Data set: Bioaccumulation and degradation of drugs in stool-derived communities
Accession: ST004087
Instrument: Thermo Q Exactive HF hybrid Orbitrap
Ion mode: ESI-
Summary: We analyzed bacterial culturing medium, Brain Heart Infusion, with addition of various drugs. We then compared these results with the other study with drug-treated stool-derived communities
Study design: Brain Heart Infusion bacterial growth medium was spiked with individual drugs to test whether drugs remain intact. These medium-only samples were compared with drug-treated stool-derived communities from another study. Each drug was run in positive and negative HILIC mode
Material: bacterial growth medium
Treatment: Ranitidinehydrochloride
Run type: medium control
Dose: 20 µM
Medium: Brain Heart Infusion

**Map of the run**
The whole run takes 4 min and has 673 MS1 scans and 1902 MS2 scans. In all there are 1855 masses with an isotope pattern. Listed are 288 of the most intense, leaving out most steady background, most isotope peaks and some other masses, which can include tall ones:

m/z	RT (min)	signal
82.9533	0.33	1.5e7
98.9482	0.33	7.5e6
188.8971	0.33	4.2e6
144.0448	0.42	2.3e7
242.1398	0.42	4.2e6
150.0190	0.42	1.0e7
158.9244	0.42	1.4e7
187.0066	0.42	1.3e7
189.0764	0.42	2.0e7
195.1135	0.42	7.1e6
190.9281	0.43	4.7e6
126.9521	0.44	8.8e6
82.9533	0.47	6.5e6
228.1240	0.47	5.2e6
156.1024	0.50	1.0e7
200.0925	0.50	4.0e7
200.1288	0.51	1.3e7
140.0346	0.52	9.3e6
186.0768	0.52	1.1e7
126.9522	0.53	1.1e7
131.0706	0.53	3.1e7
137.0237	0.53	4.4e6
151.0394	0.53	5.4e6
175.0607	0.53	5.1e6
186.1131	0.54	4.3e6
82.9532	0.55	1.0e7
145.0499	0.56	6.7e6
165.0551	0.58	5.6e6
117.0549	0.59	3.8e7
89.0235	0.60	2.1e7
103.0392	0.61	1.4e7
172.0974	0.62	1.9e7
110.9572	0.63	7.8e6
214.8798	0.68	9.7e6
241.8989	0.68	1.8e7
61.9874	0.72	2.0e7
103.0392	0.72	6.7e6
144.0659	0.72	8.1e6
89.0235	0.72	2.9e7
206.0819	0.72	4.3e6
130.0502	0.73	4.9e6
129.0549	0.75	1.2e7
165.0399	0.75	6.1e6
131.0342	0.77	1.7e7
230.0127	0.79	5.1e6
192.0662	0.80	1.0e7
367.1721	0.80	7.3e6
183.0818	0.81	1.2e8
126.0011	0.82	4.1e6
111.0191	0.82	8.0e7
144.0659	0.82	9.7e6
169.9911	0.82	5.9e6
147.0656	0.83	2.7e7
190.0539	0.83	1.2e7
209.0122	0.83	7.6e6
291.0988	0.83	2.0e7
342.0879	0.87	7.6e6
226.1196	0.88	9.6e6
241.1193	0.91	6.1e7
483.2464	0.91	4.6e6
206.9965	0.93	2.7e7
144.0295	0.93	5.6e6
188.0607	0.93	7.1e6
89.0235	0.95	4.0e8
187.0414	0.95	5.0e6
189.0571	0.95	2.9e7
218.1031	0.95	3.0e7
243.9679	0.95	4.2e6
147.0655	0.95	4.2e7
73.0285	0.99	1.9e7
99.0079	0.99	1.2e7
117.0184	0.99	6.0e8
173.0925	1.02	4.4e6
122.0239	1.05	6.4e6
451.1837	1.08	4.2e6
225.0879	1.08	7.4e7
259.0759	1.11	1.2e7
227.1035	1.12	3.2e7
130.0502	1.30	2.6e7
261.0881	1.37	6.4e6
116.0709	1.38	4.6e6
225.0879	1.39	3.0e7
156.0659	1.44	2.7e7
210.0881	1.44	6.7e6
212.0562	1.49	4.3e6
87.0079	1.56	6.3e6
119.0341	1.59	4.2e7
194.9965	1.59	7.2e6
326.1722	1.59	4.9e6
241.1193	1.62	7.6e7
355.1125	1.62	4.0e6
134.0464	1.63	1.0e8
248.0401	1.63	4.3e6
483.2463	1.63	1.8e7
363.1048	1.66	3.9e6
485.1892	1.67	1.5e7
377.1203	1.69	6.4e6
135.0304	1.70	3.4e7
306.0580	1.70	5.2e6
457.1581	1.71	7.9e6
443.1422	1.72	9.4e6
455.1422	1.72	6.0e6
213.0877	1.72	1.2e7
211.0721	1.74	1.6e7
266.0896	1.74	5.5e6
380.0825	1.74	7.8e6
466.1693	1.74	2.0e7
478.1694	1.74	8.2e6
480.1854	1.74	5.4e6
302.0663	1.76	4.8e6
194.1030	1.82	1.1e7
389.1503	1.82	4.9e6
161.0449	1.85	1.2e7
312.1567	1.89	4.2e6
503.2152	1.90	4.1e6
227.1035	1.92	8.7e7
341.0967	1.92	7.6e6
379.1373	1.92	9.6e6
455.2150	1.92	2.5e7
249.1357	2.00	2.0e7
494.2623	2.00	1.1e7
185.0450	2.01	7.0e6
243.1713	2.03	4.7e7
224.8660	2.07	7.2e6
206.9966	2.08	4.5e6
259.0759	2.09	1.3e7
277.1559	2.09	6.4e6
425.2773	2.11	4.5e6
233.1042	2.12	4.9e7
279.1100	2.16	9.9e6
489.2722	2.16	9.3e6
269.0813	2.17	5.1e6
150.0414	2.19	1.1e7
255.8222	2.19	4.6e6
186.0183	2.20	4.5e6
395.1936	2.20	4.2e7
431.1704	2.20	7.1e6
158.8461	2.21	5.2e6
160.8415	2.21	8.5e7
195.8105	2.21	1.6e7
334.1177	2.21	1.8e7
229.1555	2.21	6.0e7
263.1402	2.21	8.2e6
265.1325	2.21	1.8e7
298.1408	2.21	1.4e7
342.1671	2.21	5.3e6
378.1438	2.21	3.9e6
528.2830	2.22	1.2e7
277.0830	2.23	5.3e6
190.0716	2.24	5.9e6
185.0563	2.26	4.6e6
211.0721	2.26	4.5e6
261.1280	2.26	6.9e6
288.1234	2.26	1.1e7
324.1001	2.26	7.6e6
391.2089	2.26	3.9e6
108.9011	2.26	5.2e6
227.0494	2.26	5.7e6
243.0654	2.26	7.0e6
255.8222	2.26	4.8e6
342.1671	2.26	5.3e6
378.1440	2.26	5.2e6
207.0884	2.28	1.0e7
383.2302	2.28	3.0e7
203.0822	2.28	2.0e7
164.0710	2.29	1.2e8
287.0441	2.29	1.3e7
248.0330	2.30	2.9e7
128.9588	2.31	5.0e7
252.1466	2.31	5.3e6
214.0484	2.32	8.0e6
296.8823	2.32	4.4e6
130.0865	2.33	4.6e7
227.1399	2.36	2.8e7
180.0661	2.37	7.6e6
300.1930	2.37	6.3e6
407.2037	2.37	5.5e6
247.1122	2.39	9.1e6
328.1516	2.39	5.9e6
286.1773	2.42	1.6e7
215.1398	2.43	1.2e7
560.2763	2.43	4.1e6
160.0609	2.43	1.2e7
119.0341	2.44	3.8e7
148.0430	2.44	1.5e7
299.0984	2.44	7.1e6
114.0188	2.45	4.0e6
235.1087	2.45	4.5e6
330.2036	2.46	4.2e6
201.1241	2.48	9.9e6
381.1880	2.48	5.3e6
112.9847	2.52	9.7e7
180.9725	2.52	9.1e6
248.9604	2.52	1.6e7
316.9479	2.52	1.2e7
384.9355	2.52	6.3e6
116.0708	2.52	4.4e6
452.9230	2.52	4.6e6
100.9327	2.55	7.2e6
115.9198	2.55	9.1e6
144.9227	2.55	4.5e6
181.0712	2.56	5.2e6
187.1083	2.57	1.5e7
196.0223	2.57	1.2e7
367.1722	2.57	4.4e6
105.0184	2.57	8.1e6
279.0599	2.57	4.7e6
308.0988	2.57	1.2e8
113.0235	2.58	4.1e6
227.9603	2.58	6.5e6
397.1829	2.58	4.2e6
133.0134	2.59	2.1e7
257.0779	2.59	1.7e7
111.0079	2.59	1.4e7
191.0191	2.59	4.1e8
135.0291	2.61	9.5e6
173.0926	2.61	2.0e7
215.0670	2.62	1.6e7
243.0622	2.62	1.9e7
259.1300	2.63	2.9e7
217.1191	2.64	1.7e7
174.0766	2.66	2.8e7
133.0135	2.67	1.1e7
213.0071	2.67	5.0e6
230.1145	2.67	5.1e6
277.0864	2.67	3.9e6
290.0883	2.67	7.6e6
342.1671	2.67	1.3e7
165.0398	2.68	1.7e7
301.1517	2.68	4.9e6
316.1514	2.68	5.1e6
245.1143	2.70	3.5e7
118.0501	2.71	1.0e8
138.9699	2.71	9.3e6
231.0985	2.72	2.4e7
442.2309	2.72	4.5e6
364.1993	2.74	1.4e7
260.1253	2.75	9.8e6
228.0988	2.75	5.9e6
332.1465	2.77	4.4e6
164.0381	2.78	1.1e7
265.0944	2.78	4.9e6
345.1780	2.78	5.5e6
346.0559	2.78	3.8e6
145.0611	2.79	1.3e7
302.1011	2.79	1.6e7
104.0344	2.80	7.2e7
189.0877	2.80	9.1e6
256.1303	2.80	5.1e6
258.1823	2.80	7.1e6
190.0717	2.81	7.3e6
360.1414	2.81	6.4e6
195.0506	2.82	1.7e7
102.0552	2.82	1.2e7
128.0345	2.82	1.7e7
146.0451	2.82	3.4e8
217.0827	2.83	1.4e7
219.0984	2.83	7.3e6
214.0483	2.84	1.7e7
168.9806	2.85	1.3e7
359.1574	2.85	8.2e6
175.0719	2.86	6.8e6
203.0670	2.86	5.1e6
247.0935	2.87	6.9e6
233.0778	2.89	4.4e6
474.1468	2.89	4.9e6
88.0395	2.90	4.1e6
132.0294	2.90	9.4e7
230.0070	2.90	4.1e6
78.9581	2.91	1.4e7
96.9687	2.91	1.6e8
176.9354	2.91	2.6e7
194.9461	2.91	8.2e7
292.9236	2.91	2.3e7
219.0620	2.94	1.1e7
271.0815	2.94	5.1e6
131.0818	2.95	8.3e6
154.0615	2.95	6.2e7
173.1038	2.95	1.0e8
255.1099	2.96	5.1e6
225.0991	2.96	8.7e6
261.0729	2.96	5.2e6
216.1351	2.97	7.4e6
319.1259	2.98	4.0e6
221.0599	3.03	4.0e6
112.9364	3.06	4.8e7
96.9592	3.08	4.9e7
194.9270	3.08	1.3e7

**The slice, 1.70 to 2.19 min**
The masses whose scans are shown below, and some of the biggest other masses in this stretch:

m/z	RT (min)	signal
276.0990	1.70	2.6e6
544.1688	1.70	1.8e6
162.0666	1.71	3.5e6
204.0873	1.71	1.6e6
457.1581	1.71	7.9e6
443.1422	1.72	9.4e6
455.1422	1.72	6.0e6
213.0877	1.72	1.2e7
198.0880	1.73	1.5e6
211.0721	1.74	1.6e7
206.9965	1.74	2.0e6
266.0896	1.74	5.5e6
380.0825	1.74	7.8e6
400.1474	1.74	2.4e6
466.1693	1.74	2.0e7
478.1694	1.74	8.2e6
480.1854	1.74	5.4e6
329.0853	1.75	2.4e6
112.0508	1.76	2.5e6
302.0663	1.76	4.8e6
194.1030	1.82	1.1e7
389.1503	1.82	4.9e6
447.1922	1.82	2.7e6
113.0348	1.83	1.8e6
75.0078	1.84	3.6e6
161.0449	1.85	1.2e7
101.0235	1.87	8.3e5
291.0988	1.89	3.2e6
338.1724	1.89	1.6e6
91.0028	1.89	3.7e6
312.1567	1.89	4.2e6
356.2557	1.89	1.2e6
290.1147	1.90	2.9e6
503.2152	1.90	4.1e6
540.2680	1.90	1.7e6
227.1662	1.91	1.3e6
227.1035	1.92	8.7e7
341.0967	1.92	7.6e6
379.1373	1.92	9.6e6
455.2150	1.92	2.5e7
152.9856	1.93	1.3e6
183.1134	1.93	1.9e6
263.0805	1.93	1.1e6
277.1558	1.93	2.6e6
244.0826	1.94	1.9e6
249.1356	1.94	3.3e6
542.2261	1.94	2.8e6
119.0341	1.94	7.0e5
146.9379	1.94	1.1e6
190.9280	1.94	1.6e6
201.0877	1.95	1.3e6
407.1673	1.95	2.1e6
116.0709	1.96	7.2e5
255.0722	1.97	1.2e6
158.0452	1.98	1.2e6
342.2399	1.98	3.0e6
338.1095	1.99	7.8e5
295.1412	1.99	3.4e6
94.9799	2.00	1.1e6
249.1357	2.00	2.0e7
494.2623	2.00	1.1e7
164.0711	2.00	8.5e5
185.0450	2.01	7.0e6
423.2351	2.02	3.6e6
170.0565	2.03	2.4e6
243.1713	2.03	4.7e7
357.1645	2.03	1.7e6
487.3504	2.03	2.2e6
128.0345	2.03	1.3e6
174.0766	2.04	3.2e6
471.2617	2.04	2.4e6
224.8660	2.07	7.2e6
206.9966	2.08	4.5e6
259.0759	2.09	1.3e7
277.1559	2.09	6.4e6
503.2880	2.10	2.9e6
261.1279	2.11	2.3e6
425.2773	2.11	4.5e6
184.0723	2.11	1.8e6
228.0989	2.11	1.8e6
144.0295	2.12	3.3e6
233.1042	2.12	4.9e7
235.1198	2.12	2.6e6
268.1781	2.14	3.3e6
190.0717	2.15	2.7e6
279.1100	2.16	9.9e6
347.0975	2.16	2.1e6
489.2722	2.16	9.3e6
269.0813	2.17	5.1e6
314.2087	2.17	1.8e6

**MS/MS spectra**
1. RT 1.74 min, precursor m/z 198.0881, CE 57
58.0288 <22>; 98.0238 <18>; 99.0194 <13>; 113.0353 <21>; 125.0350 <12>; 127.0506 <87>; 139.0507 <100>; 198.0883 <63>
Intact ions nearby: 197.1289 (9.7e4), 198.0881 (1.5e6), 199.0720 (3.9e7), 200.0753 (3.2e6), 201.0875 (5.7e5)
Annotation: Ion formula C8H12N3O3-; adduct and structure open. Class: Carboxylic acids and derivatives.
Annotated peaks:
  58.0288 C2H4NO-
  98.0238 C4H4NO2-
  99.0194 C3H3N2O2- (loss of C5H9NO)
  113.0353 C4H5N2O2- (loss of C4H7NO)
  125.0350 C5H5N2O2- (loss of C3H7NO)
  127.0506 C5H7N2O2- (loss of C3H5NO)
  139.0507 C6H7N2O2- (loss of C2H5NO)
  198.0883 C8H12N3O3- precursor

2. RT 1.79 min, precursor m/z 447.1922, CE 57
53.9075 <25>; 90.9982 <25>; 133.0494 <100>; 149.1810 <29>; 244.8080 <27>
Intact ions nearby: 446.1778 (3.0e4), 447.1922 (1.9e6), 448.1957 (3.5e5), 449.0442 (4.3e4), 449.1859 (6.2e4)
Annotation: Candidate ion formulas, none certain: C24H29F2N2O2S-, score 0.28.

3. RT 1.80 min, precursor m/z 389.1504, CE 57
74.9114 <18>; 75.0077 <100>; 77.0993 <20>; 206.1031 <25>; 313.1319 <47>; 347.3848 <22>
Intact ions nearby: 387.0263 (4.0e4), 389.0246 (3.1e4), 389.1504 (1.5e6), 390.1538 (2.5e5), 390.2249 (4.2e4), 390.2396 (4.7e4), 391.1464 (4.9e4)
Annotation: Candidate ion formulas, none certain: C23H21N2O4-, score 0.17.

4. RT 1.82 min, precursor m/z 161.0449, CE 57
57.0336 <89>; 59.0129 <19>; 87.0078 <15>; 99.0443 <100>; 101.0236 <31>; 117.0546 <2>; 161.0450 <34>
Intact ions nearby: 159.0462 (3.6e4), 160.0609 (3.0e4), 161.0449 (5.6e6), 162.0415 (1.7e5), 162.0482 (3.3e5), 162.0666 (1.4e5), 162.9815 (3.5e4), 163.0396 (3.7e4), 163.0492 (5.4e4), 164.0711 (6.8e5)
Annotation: C6H10O5, seen as [M-H]-. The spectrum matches Meglutol, CC(O)(CC(=O)O)CC(=O)O (MSI level 2).
Annotated peaks:
  57.0336 C3H5O-
  59.0129 C2H3O2- acetate or sugar cross-ring ion
  99.0443 C5H7O2- (loss of CH2O3)
  101.0236 C4H5O3- (loss of C2H4O2)
  117.0546 C5H9O3- (loss of CO2)
  161.0450 C6H9O5- precursor

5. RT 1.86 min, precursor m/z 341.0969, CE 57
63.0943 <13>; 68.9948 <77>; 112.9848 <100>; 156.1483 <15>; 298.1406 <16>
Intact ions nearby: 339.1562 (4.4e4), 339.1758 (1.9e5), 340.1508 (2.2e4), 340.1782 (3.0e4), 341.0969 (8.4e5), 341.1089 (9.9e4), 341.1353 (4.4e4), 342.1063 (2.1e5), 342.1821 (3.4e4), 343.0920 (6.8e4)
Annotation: Ion formula C12H16F3N2O6-; adduct and structure open. Class: Carboxylic acids and derivatives. Another ion of the same compound would help confirm this.
Annotated peaks:
  68.9948 CF3-
  112.9848 C2F3O2-

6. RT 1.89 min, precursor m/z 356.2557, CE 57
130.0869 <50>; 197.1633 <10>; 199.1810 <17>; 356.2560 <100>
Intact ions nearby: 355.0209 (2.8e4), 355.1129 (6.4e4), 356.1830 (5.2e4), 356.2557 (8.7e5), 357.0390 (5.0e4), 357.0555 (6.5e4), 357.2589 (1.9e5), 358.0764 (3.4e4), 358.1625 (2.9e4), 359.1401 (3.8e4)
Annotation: C18H34N3O4-; most likely C18H35N3O4 as [M-H]-. No structure assigned.
Annotated peaks:
  130.0869 C6H12NO2-
  197.1633 C11H21N2O-
  199.1810 C11H23N2O-
  356.2560 C18H34N3O4- precursor

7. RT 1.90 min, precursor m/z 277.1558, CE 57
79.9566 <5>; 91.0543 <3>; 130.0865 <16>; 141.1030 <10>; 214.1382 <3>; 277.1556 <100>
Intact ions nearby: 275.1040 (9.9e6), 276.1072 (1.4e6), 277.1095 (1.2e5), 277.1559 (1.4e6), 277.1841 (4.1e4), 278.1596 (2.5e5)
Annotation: [M-H]- of C15H22N2O3; a weak lead is H-Phe-Leu-OH, CC(C)CC(NC(=O)C(N)Cc1ccccc1)C(=O)O or something close to it.
Possible structures for C15H22N2O3 [M-H]- (probability):
  H-Phe-Leu-OH, CC(C)CC(NC(=O)C(N)Cc1ccccc1)C(=O)O (0.17)
  Phenylalanylisoleucine, CCC(C)C(NC(=O)C(N)Cc1ccccc1)C(=O)O (0.12)
  not listed (0.71)
Annotated peaks:
  91.0543 C7H7-
  130.0865 C6H12NO2-
  141.1030 C7H13N2O-
  277.1556 C15H21N2O3- precursor

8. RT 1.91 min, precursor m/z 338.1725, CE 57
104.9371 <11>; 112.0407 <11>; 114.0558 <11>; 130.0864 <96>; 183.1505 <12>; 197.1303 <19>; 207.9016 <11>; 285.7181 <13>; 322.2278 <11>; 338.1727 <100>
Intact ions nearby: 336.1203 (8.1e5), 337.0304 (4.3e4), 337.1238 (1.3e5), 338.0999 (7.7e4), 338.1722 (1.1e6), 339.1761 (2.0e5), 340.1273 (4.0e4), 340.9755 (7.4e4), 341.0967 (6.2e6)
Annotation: Ion formula probably C16H24N3O5-.
Annotated peaks:
  112.0407 C5H6NO2-
  114.0558 C5H8NO2-
  130.0864 C6H12NO2-
  183.1505 C10H19N2O-
  197.1303 C15H17-
  338.1727 C16H24N3O5- precursor

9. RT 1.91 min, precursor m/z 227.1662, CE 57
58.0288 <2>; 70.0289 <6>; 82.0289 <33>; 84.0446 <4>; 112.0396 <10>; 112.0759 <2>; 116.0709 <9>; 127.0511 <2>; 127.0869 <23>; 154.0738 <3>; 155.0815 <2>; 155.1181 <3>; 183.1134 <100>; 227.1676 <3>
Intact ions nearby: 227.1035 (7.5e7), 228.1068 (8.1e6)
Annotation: Unknown. The spectrum may be mixed.

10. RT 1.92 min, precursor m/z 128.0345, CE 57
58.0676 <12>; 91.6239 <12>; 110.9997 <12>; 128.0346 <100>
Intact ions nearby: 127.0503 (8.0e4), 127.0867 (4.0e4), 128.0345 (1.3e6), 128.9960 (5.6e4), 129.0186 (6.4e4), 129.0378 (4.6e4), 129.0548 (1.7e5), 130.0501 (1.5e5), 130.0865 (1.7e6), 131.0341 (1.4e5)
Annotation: Ion formula C5H6NO3-; adduct and structure open. A better scan would help confirm this.

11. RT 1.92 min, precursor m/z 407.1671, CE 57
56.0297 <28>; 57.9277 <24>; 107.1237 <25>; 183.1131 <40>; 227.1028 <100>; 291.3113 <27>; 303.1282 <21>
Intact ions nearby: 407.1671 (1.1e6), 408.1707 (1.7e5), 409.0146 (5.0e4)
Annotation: Candidate ion formulas, none certain: C14H32O11P-, score 0.49; C16H27N2O10-, score 0.12. Mass differences fit C6H12O6 to 227.1028.

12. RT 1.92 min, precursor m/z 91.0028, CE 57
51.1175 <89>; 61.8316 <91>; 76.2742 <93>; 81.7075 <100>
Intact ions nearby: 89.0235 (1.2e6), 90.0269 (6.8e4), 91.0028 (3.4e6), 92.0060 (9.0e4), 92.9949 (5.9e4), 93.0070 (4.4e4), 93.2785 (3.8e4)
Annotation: Likely inorganic or metal-containing ion. A better scan would help confirm this.

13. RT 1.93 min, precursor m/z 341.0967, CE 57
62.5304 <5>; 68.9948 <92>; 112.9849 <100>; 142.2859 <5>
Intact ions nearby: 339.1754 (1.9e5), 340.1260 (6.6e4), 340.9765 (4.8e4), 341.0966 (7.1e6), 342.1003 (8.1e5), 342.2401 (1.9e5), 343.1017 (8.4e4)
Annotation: [M+CF3COO]- of C10H16N2O4; a weak lead is Pyroglutamylvaline, CC(C)C(NC(=O)C1CCC(=O)N1)C(=O)O or something close to it. Class: Carboxylic acids and derivatives. Another ion of the same compound would help confirm this.
Annotated peaks:
  68.9948 CF3-
  112.9849 C2F3O2-

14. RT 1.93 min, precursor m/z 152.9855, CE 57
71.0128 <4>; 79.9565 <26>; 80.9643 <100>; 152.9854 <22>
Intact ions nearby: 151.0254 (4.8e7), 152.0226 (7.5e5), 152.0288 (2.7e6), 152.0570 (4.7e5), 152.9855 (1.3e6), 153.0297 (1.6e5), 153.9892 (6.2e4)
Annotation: Tentatively 3-Sulfopropanoic acid, O=C(O)CCS(=O)(=O)O (C3H6O5S, [M-H]-).
Possible structures for C3H6O5S [M-H]- (probability):
  3-Sulfopropanoic acid, O=C(O)CCS(=O)(=O)O (0.58)
  3-hydroxy-2-oxopropane-1-sulfonic acid, O=C(CO)CS(=O)(=O)O (0.05)
  not listed (0.37)
Annotated peaks:
  71.0128 C3H3O2- (loss of H2O3S)
  80.9643 HO3S- (loss of C3H4O2)
  152.9854 C3H5O5S- precursor

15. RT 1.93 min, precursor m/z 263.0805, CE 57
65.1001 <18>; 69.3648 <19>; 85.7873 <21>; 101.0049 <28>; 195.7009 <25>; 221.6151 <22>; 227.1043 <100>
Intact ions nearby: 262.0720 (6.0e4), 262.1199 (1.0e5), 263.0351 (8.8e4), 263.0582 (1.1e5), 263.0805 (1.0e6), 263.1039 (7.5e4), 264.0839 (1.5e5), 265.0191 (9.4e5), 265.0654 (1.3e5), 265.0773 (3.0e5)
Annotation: Elutes with scan 13, and together they fit one molecule, C10H16N2O4, as [M+CF3COO]- there and [M+Cl]- here. So this ion is probably C10H16ClN2O4-.

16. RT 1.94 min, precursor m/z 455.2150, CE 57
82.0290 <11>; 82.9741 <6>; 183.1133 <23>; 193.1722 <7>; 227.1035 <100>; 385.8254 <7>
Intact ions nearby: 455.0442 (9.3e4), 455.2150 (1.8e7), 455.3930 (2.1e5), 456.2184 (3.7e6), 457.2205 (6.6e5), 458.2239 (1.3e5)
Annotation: Comes out with scan 13, and the two masses fit one molecule, C10H16N2O4, as [M+CF3COO]- there and [2M-H]- here. That would make the ion C20H31N4O8-.
Annotated peaks:
  82.0290 C4H4NO-
  183.1133 C9H15N2O2-
  227.1035 C10H15N2O4-

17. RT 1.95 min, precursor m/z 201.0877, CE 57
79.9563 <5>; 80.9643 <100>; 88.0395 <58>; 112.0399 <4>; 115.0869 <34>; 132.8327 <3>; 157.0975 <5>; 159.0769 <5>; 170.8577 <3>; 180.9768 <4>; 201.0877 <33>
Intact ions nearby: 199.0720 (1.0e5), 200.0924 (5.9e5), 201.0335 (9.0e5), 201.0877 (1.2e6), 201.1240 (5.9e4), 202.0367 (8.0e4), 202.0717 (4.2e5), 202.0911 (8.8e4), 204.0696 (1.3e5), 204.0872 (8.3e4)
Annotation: Ion formula C8H13N2O4-; adduct and structure open.

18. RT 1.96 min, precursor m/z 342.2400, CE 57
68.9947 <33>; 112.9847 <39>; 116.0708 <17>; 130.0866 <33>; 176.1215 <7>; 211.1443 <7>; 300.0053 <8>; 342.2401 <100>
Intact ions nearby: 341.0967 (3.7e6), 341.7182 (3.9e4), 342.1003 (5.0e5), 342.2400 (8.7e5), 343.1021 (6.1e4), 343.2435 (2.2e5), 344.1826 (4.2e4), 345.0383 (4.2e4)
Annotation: C17H32N3O4-; most likely C17H33N3O4 as [M-H]-. No structure assigned.

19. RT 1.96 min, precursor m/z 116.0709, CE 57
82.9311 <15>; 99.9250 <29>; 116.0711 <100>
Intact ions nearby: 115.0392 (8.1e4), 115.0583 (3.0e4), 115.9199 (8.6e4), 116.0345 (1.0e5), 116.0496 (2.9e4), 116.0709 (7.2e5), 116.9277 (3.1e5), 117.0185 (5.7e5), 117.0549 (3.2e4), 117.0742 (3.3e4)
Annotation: Ion formula C5H10NO2-; adduct and structure open. A better scan would help confirm this.

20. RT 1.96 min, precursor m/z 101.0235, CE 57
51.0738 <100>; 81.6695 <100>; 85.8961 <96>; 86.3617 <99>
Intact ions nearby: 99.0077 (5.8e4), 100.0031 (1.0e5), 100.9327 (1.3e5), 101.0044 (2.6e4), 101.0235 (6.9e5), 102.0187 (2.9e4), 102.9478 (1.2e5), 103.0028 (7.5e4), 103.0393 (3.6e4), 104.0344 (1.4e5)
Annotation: Ion formula probably C4H5O3-. A better scan would help confirm this. Much of the strong signal is not assigned to this ion.

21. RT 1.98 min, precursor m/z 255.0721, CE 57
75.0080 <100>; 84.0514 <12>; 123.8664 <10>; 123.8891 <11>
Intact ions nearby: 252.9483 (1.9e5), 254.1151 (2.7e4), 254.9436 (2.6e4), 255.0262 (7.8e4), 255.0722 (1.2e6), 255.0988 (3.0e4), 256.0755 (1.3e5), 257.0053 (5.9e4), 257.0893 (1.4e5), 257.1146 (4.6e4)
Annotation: Ion formula C8H15O9-; adduct and structure open. A better scan would help confirm this.
Possible structures (probability):
  Gluconic acid, O=C(O)C(O)C(O)C(O)C(O)CO as [M+CH3COO]- (0.29)
  2,3,4,5,6,7,8-heptahydroxyoctanoic acid, O=C(O)C(O)C(O)C(O)C(O)C(O)C(O)CO as [M-H]- (0.05)
  not listed (0.66)
Annotated peaks:
  75.0080 C2H3O3-

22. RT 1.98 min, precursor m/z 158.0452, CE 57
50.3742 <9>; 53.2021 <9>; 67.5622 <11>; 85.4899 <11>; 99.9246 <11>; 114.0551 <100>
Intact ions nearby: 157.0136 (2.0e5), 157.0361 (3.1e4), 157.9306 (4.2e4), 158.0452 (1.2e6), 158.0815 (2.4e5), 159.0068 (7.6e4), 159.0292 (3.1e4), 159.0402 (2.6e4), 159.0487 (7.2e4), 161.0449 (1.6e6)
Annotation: C6H8NO4-; most likely C6H9NO4 as [M-H]-. No structure assigned.
Annotated peaks:
  114.0551 C5H8NO2- (loss of CO2)

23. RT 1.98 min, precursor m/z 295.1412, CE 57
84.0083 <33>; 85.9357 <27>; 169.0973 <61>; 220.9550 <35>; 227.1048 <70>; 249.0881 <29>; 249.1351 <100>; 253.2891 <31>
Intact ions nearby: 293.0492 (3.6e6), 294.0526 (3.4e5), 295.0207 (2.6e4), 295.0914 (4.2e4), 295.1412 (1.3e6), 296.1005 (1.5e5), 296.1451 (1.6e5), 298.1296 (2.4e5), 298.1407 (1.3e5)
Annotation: Ion formula probably C13H19N4O4-.
Annotated peaks:
  84.0083 C3H2NO2-
  169.0973 C8H13N2O2-
  249.0881 C12H13N2O4- (loss of CH6N2)
  249.1351 C12H17N4O2- (loss of CH2O2)

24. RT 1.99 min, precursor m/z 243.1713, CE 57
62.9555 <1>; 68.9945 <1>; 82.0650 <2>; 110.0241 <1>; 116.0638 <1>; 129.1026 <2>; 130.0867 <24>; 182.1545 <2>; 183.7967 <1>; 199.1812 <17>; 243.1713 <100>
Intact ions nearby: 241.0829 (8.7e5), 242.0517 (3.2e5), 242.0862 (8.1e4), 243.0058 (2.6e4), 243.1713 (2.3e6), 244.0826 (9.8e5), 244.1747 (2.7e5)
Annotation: C12H23N2O3-; most likely C12H24N2O3 as [M-H]-. No structure assigned.
Annotated peaks:
  82.0650 C5H8N-
  110.0241 C5H4NO2-
  129.1026 C6H13N2O-
  130.0867 C6H12NO2-
  182.1545 C11H20NO- (loss of CH3NO2)
  199.1812 C11H23N2O- (loss of CO2)
  243.1713 C12H23N2O3- precursor

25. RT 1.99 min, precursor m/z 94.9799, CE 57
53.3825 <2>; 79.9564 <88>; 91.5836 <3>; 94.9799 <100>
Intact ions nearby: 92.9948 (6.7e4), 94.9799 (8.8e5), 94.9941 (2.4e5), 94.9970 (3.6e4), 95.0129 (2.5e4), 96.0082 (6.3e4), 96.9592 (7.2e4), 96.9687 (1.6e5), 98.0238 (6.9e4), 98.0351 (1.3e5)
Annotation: Likely Methanesulfonic acid, CS(=O)(=O)O (CH4O3S, [M-H]-). A better scan would help confirm this.
Possible structures for CH4O3S [M-H]- (probability):
  Methanesulfonic acid, CS(=O)(=O)O (0.76)
  not listed (0.24)

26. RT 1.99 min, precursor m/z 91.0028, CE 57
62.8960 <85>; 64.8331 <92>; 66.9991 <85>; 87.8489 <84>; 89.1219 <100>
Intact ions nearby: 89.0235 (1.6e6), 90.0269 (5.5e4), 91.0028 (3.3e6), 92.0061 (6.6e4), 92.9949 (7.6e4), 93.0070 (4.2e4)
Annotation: Likely inorganic or metal-containing ion. A better scan would help confirm this.

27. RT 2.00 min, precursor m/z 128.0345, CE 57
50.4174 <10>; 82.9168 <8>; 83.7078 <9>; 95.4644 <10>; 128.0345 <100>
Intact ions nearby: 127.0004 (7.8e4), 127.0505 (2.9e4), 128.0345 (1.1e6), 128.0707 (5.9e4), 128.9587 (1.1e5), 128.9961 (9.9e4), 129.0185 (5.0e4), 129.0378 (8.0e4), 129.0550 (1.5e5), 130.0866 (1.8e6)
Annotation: Ion formula C5H6NO3-; adduct and structure open. A better scan would help confirm this.

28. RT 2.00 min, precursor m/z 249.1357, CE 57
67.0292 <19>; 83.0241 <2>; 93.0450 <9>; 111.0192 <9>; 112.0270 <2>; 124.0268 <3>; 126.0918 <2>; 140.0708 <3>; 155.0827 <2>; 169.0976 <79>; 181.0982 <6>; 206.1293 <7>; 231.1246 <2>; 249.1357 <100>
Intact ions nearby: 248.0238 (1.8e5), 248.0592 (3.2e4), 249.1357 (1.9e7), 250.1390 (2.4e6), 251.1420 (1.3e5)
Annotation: [M-H]- of C12H18N4O2; a weak lead is Cyclo(histidyl-leucyl), CC(C)CC1NC(=O)C(Cc2cnc[nH]2)NC1=O or something close to it.
Annotated peaks:
  67.0292 C3H3N2-
  93.0450 C5H5N2-
  111.0192 C4H3N2O2-
  140.0708 C7H10NO2-
  169.0976 C8H13N2O2- (loss of C4H4N2)
  181.0982 C9H13N2O2- (loss of C3H4N2)
  206.1293 C11H16N3O- (loss of HNCO)
  249.1357 C12H17N4O2- precursor

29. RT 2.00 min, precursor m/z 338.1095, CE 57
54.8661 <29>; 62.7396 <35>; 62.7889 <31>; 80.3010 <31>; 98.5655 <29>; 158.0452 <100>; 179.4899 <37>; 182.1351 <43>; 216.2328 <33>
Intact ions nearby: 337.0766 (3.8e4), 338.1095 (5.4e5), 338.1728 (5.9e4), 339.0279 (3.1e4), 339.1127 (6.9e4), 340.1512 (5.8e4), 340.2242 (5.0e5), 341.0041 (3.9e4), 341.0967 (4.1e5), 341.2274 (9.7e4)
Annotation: Ion formula probably C12H20NO10-. Much of the strong signal is not assigned to this ion.

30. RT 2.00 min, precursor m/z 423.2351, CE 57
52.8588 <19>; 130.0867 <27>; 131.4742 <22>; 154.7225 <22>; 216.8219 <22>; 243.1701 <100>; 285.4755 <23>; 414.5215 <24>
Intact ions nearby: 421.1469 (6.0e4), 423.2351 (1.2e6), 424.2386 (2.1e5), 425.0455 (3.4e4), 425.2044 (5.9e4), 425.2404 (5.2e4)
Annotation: Ion formula probably C18H35N2O9-. Another ion of the same compound would help confirm this. Much of the strong signal is not assigned to this ion.

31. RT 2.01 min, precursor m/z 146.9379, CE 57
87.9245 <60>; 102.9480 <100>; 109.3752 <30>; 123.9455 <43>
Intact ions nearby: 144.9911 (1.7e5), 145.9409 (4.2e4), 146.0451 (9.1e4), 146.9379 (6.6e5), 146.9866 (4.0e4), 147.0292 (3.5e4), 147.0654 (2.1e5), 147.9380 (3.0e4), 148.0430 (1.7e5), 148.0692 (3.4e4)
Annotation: Reads as iron adduct ion (FeC2H3O4-).

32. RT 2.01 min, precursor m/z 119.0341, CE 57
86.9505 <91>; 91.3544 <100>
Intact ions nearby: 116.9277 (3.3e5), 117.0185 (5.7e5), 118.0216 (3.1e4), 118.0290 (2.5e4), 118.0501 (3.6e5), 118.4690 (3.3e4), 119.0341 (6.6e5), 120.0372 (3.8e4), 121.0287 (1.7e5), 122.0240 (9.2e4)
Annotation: Ion formula probably C4H7O4-. A better scan would help confirm this. Much of the strong signal is not assigned to this ion.

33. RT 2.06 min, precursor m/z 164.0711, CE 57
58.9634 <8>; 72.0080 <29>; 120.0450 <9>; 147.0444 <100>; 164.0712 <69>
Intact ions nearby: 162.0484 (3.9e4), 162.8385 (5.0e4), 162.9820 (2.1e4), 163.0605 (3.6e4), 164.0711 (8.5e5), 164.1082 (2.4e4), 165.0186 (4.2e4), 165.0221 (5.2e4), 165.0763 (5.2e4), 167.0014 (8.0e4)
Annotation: Likely Phenylalanine, NC(Cc1ccccc1)C(=O)O or a close isomer (C9H11NO2, [M-H]-).
Possible structures for C9H11NO2 [M-H]- (probability):
  Phenylalanine, NC(Cc1ccccc1)C(=O)O (0.44)
  not listed (0.56)
Annotated peaks:
  72.0080 C2H2NO2- (loss of C7H8)
  120.0450 C7H6NO- (loss of C2H4O)
  147.0444 C9H7O2- (loss of NH3)
  164.0712 C9H10NO2- precursor

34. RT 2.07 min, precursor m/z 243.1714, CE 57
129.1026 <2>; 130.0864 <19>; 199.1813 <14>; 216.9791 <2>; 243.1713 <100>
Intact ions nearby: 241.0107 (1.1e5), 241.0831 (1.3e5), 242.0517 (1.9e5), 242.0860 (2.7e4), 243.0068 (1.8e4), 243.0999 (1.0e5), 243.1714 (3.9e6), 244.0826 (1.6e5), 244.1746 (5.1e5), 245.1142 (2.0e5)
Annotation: C12H23N2O3-; most likely C12H24N2O3 as [M-H]-. No structure assigned. Class: Carboxylic acids and derivatives.
Annotated peaks:
  129.1026 C6H13N2O-
  130.0864 C6H12NO2-
  199.1813 C11H23N2O- (loss of CO2)
  243.1713 C12H23N2O3- precursor

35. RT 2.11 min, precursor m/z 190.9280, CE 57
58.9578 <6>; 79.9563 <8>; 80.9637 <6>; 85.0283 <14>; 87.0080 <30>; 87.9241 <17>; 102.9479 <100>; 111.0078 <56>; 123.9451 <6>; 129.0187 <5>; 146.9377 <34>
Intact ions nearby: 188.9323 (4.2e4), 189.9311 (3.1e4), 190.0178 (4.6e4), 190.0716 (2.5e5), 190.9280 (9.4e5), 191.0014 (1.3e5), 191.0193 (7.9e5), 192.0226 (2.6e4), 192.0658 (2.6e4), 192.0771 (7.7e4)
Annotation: Likely inorganic or metal-containing ion. The spectrum may be mixed.

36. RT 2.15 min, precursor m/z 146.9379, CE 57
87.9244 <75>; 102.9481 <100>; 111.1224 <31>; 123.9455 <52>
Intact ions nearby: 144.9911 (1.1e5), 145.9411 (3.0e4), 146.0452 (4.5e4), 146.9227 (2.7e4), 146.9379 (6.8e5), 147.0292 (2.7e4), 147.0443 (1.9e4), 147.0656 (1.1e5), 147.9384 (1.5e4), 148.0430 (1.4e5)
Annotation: Reads as iron adduct ion (FeC2H3O4-).

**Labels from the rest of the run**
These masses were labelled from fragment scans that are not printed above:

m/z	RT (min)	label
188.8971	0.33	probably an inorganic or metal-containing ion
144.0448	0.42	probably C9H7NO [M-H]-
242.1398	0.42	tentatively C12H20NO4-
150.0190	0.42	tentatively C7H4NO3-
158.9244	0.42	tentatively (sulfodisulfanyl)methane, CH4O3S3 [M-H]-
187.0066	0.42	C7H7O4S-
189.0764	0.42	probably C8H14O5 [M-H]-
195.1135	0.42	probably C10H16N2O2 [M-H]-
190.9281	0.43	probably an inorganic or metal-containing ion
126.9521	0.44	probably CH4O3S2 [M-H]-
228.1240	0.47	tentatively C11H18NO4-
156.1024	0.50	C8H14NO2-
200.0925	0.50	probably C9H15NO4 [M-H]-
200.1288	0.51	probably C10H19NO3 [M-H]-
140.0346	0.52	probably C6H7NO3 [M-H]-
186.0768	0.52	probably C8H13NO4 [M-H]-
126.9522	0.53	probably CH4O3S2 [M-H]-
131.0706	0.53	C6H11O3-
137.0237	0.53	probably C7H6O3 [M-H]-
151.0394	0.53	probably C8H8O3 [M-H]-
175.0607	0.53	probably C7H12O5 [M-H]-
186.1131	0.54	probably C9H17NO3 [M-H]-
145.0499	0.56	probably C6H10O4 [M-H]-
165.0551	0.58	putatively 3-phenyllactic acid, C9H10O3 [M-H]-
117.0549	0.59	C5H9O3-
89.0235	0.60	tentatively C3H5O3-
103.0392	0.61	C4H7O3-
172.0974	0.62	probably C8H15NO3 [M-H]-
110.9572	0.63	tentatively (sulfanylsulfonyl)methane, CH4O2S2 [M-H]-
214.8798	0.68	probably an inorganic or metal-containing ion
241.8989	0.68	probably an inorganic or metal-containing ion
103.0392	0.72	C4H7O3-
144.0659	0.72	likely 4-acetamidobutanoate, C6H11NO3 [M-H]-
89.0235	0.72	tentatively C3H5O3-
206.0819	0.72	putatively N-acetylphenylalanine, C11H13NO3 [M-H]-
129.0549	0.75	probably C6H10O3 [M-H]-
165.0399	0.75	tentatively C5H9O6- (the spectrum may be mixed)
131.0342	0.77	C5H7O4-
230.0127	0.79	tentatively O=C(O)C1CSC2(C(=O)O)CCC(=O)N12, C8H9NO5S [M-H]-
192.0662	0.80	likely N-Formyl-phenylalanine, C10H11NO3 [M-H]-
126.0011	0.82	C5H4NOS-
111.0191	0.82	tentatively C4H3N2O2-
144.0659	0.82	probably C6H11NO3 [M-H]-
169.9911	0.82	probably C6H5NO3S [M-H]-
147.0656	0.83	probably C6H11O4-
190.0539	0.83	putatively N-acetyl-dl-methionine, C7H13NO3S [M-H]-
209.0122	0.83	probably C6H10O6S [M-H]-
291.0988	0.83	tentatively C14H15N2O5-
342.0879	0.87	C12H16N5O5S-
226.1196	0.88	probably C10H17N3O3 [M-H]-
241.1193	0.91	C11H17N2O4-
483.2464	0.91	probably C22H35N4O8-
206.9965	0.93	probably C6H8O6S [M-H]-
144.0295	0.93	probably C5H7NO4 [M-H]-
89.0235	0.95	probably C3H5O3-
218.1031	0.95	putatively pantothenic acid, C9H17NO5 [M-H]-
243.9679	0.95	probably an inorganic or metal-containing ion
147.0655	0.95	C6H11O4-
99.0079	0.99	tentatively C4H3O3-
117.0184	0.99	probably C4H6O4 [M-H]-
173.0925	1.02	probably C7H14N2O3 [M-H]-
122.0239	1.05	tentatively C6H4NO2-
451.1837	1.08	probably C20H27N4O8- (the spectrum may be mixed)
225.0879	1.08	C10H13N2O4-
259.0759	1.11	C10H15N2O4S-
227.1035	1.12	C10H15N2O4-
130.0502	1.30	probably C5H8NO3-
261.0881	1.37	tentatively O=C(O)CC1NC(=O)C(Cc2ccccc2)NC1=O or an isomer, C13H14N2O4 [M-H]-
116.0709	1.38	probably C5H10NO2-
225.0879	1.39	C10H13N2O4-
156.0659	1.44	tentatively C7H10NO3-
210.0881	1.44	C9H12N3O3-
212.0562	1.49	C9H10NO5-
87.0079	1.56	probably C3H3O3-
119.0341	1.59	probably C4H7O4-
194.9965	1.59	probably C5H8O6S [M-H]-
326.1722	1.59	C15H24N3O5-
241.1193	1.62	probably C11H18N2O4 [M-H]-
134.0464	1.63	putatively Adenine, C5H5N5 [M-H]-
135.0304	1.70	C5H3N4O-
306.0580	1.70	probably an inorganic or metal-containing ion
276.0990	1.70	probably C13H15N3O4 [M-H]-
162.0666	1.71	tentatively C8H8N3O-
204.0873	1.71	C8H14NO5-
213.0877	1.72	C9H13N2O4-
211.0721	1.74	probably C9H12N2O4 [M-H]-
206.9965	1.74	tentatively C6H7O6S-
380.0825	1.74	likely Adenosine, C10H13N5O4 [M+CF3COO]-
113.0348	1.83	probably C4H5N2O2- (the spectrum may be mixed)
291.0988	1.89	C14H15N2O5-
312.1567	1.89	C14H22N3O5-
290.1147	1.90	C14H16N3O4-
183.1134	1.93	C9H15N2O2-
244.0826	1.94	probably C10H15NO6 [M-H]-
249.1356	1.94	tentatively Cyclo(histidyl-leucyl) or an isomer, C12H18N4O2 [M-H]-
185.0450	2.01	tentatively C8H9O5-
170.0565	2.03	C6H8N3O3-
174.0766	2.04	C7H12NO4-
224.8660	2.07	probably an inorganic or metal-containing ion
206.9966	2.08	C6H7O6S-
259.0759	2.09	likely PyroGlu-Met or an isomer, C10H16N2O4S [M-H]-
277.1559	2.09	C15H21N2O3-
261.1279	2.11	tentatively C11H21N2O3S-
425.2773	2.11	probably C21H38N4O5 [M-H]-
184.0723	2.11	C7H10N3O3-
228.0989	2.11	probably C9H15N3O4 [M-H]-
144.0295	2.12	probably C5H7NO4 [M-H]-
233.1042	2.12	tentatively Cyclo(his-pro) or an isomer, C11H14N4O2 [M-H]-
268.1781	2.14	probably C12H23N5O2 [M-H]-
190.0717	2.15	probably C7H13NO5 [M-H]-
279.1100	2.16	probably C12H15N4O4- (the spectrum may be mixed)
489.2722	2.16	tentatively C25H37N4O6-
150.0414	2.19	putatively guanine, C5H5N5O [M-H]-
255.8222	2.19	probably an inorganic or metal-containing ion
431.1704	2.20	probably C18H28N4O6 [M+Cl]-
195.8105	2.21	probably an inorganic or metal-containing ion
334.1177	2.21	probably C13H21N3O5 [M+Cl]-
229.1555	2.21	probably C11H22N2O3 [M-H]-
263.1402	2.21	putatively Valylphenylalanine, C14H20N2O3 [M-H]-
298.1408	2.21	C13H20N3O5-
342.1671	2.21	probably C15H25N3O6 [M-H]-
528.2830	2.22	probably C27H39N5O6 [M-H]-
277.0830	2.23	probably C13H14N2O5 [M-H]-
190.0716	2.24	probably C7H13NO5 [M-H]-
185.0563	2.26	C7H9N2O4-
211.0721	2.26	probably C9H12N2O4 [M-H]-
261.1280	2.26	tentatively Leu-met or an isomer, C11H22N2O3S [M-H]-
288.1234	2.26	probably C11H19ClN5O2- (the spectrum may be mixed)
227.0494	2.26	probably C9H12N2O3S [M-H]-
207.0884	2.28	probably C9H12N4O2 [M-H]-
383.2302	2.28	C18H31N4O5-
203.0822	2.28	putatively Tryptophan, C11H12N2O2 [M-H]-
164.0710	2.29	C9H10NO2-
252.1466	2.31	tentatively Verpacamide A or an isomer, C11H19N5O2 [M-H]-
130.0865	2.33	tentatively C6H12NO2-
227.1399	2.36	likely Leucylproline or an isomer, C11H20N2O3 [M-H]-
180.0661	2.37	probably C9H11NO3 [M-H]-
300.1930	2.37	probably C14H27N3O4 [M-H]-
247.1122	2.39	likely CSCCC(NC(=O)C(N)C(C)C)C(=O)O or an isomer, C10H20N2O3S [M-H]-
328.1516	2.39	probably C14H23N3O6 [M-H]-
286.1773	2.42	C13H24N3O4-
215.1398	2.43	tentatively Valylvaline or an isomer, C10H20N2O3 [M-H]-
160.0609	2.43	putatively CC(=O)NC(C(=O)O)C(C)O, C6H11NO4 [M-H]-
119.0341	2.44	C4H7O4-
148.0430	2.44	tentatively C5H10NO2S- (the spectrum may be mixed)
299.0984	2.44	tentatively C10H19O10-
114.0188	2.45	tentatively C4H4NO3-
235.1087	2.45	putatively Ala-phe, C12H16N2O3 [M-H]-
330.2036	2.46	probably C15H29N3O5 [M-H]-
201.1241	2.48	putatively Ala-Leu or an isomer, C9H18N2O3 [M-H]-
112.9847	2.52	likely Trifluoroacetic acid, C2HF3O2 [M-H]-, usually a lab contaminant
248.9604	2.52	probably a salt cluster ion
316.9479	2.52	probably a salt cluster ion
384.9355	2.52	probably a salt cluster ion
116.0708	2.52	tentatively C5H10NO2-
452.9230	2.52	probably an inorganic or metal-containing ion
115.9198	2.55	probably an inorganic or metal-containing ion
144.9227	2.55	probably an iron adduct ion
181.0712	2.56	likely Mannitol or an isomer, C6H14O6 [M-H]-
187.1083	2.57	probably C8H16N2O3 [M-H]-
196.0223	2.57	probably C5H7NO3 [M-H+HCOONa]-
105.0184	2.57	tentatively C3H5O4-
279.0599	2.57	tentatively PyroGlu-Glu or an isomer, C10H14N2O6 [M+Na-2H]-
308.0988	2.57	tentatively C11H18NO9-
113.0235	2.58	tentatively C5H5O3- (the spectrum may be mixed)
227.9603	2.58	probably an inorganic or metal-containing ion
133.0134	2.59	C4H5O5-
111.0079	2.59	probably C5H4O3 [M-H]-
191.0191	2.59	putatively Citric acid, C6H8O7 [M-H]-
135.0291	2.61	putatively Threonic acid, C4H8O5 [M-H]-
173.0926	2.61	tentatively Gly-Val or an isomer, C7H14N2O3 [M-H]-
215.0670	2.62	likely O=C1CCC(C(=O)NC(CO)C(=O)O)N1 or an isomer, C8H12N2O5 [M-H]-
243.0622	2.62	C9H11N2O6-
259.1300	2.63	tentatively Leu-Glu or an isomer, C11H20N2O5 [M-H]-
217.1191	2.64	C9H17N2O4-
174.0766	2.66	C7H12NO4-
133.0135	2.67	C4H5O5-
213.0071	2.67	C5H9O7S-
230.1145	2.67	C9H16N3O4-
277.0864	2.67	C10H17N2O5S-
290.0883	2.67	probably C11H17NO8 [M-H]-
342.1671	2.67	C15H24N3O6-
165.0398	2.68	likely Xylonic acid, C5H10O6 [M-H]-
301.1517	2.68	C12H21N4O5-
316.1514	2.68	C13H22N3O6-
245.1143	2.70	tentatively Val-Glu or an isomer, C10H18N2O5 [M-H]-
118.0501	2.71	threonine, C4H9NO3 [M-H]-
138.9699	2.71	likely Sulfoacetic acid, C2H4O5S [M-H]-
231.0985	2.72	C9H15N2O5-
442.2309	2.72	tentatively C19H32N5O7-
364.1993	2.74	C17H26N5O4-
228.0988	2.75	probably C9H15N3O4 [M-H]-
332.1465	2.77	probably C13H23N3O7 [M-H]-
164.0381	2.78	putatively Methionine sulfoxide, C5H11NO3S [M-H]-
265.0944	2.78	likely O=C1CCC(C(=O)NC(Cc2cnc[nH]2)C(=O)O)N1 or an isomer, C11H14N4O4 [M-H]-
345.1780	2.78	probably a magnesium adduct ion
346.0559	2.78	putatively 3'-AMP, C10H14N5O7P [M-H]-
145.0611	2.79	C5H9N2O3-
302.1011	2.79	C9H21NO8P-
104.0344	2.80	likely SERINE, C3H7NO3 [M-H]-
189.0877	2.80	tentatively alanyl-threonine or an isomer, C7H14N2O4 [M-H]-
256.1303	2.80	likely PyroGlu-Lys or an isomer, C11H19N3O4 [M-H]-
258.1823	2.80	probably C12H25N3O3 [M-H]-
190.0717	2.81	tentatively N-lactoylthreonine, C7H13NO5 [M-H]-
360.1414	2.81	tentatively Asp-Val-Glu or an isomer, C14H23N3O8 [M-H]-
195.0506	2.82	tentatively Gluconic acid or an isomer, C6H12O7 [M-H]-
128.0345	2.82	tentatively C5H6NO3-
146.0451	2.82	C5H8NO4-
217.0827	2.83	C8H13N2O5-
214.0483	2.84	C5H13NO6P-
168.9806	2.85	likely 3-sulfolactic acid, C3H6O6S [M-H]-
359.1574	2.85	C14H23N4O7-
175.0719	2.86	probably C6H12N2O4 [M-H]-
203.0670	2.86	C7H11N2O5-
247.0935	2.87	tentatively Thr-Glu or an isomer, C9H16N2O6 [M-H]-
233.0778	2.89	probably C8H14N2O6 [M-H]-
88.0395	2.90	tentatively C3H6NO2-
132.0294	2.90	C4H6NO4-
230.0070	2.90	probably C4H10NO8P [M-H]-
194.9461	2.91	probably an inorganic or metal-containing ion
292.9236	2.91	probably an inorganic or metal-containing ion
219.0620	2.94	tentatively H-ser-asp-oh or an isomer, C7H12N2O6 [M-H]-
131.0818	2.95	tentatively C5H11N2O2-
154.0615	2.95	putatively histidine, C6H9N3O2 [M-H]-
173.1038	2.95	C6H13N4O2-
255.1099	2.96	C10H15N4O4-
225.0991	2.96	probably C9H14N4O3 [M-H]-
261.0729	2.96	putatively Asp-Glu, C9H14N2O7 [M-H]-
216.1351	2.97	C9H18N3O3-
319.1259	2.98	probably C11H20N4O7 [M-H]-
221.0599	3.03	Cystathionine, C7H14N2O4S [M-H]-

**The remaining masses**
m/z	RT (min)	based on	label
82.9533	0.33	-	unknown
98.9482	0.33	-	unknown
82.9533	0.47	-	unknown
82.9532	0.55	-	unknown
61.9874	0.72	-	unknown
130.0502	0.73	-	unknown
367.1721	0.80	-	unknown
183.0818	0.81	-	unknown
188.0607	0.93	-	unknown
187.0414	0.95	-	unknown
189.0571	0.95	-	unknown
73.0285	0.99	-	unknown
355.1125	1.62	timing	probably [M+CF3COO]- of the molecule that gives 241.1193 (C11H18N2O4)
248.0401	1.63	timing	probably [M+CF3COO]- of the molecule that gives 134.0464 (putatively Adenine)
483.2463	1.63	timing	probably [2M-H]- of the molecule that gives 241.1193 (C11H18N2O4)
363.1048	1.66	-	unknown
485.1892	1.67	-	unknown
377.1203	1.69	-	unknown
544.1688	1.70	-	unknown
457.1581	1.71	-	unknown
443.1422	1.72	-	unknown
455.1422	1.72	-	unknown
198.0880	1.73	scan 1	C8H12N3O3-
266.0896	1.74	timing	probably [M-H]- of the molecule that gives 380.0825 (likely Adenosine)
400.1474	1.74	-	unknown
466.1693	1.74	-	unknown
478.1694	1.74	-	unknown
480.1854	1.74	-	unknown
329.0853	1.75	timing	probably [M+NO3]- of the molecule that gives 380.0825 (likely Adenosine)
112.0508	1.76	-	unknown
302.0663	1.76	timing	probably [M+Cl]- of the molecule that gives 380.0825 (likely Adenosine)
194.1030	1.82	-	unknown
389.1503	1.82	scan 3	unknown
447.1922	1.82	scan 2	unknown
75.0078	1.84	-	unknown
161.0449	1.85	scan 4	putatively Meglutol, C6H10O5 [M-H]-
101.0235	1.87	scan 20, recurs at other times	tentatively C4H5O3- (the spectrum may be mixed) (perhaps background, or a peak's tail)
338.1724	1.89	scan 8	tentatively C16H24N3O5-
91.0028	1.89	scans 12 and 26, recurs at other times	probably an inorganic or metal-containing ion (perhaps background, or a peak's tail)
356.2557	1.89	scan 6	probably C18H35N3O4 [M-H]-
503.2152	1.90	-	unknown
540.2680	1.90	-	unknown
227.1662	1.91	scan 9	unknown
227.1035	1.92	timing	probably [M-H]- of the molecule that gives 341.0967 (tentatively Pyroglutamylvaline or an isomer)
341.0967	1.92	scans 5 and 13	tentatively Pyroglutamylvaline or an isomer, C10H16N2O4 [M+CF3COO]-
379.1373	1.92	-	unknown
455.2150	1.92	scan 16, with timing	probably [2M-H]- of the molecule that gives 341.0967 (tentatively Pyroglutamylvaline or an isomer)
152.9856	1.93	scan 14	tentatively 3-Sulfopropanoic acid, C3H6O5S [M-H]-
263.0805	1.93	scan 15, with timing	probably [M+Cl]- of the molecule that gives 341.0967 (tentatively Pyroglutamylvaline or an isomer)
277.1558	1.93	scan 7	tentatively H-Phe-Leu-OH or an isomer, C15H22N2O3 [M-H]-
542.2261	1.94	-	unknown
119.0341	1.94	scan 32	tentatively C4H7O4- (the spectrum may be mixed)
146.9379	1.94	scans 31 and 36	probably an iron adduct ion
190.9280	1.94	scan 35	probably an inorganic or metal-containing ion
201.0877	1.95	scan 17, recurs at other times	probably C8H13N2O4- (perhaps background, or a peak's tail)
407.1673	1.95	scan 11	unknown
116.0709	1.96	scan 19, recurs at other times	probably C5H10NO2- (perhaps background, or a peak's tail)
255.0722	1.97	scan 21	probably C8H15O9-
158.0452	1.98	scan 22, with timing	C6H8NO4-, probably an in-source fragment of the molecule that gives 338.1095 (tentatively C12H20NO10-)
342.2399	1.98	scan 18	probably C17H33N3O4 [M-H]-
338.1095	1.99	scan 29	tentatively C12H20NO10- (the spectrum may be mixed)
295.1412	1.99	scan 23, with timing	probably [M+HCOO]- of the molecule that gives 249.1357 (tentatively Cyclo(histidyl-leucyl) or an isomer)
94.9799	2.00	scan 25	likely Methanesulfonic acid, CH4O3S [M-H]-, usually a lab contaminant
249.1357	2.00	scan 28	tentatively Cyclo(histidyl-leucyl) or an isomer, C12H18N4O2 [M-H]-
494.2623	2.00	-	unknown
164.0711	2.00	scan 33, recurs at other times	likely Phenylalanine or an isomer, C9H11NO2 [M-H]- (perhaps background, or a peak's tail)
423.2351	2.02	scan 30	tentatively C18H35N2O9- (the spectrum may be mixed)
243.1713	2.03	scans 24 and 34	probably C12H24N2O3 [M-H]-
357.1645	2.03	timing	probably [M+CF3COO]- of the molecule that gives 243.1713 (C12H24N2O3)
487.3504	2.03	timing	probably [2M-H]- of the molecule that gives 243.1713 (C12H24N2O3)
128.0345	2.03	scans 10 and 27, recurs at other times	probably C5H6NO3- (perhaps background, or a peak's tail)
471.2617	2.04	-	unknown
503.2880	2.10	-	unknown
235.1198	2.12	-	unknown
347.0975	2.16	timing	probably [M+HCOO+HCOONa]- of the molecule that gives 279.1100 (C11H14N4O2)
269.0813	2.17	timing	probably [M+Cl]- of the molecule that gives 279.1100 (C11H14N4O2)
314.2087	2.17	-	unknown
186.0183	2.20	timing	probably [M+Cl]- of the molecule that gives 150.0414 (putatively guanine)
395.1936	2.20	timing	probably [M-H]- of the molecule that gives 431.1704 (C18H28N4O6)
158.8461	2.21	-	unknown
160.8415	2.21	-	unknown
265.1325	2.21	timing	probably [M+Cl]- of the molecule that gives 229.1555 (C11H22N2O3)
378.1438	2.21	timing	probably [M+Cl]- of the molecule that gives 342.1671 (C15H25N3O6)
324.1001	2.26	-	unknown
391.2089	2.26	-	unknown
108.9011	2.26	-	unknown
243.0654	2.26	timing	probably [M+Cl]- of the molecule that gives 207.0884 (C9H12N4O2)
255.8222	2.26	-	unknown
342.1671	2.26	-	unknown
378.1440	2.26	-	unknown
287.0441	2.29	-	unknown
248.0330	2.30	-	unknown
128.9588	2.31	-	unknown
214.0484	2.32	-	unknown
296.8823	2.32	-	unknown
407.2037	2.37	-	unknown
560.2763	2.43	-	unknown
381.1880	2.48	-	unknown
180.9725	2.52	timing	probably [M-H+HCOONa]- of the molecule that gives 112.9847 (likely Trifluoroacetic acid), usually a lab contaminant
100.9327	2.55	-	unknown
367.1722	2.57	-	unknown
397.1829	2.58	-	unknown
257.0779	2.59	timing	probably [M-H]- of the molecule that gives 279.0599 (tentatively PyroGlu-Glu or an isomer)
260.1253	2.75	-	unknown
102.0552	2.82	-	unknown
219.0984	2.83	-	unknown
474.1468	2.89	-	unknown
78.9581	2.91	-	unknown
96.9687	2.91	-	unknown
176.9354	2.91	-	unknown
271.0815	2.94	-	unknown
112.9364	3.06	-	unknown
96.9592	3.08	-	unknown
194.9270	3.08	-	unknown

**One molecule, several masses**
- At 1.62 min, 3 masses probably come from one molecule, C11H18N2O4: 241.1193 [M-H]-, 355.1125 [M+CF3COO]- and 483.2463 [2M-H]-.
- At 1.63 min, 2 masses probably come from one molecule, putatively Adenine (C5H5N5): 134.0464 [M-H]- and 248.0401 [M+CF3COO]-.
- At 1.74 min, 4 masses probably come from one molecule, likely Adenosine (C10H13N5O4): 380.0825 [M+CF3COO]-, 266.0896 [M-H]-, 302.0663 [M+Cl]- and 329.0853 [M+NO3]-.
- At 1.92 min, 4 masses probably come from one molecule, tentatively Pyroglutamylvaline or an isomer (C10H16N2O4): 341.0967 [M+CF3COO]-, 227.1035 [M-H]-, 263.0805 [M+Cl]- and 455.2150 [2M-H]-.
- At 2.00 min, 2 masses probably come from one molecule, tentatively Cyclo(histidyl-leucyl) or an isomer (C12H18N4O2): 249.1357 [M-H]- and 295.1412 [M+HCOO]-.
- At 2.03 min, 3 masses probably come from one molecule, C12H24N2O3: 243.1713 [M-H]-, 357.1645 [M+CF3COO]- and 487.3504 [2M-H]-.
- At 2.16 min, 3 masses probably come from one molecule, C11H14N4O2: 279.1100 [M+HCOO]-, 269.0813 [M+Cl]- and 347.0975 [M+HCOO+HCOONa]-.
- At 2.19 min, 2 masses probably come from one molecule, putatively guanine (C5H5N5O): 150.0414 [M-H]- and 186.0183 [M+Cl]-.
- At 2.20 min, 2 masses probably come from one molecule, C18H28N4O6: 431.1704 [M+Cl]- and 395.1936 [M-H]-.
- At 2.21 min, 2 masses probably come from one molecule, C11H22N2O3: 229.1555 [M-H]- and 265.1325 [M+Cl]-.
- At 2.21 min, 2 masses probably come from one molecule, C15H25N3O6: 342.1671 [M-H]- and 378.1438 [M+Cl]-.
- At 2.28 min, 2 masses probably come from one molecule, C9H12N4O2: 207.0884 [M-H]- and 243.0654 [M+Cl]-.
- At 2.52 min, 2 masses probably come from one molecule, likely Trifluoroacetic acid (C2HF3O2), usually a lab contaminant: 112.9847 [M-H]- and 180.9725 [M-H+HCOONa]-.
- At 2.57 min, 2 masses probably come from one molecule, tentatively PyroGlu-Glu or an isomer (C10H14N2O6): 279.0599 [M+Na-2H]- and 257.0779 [M-H]-.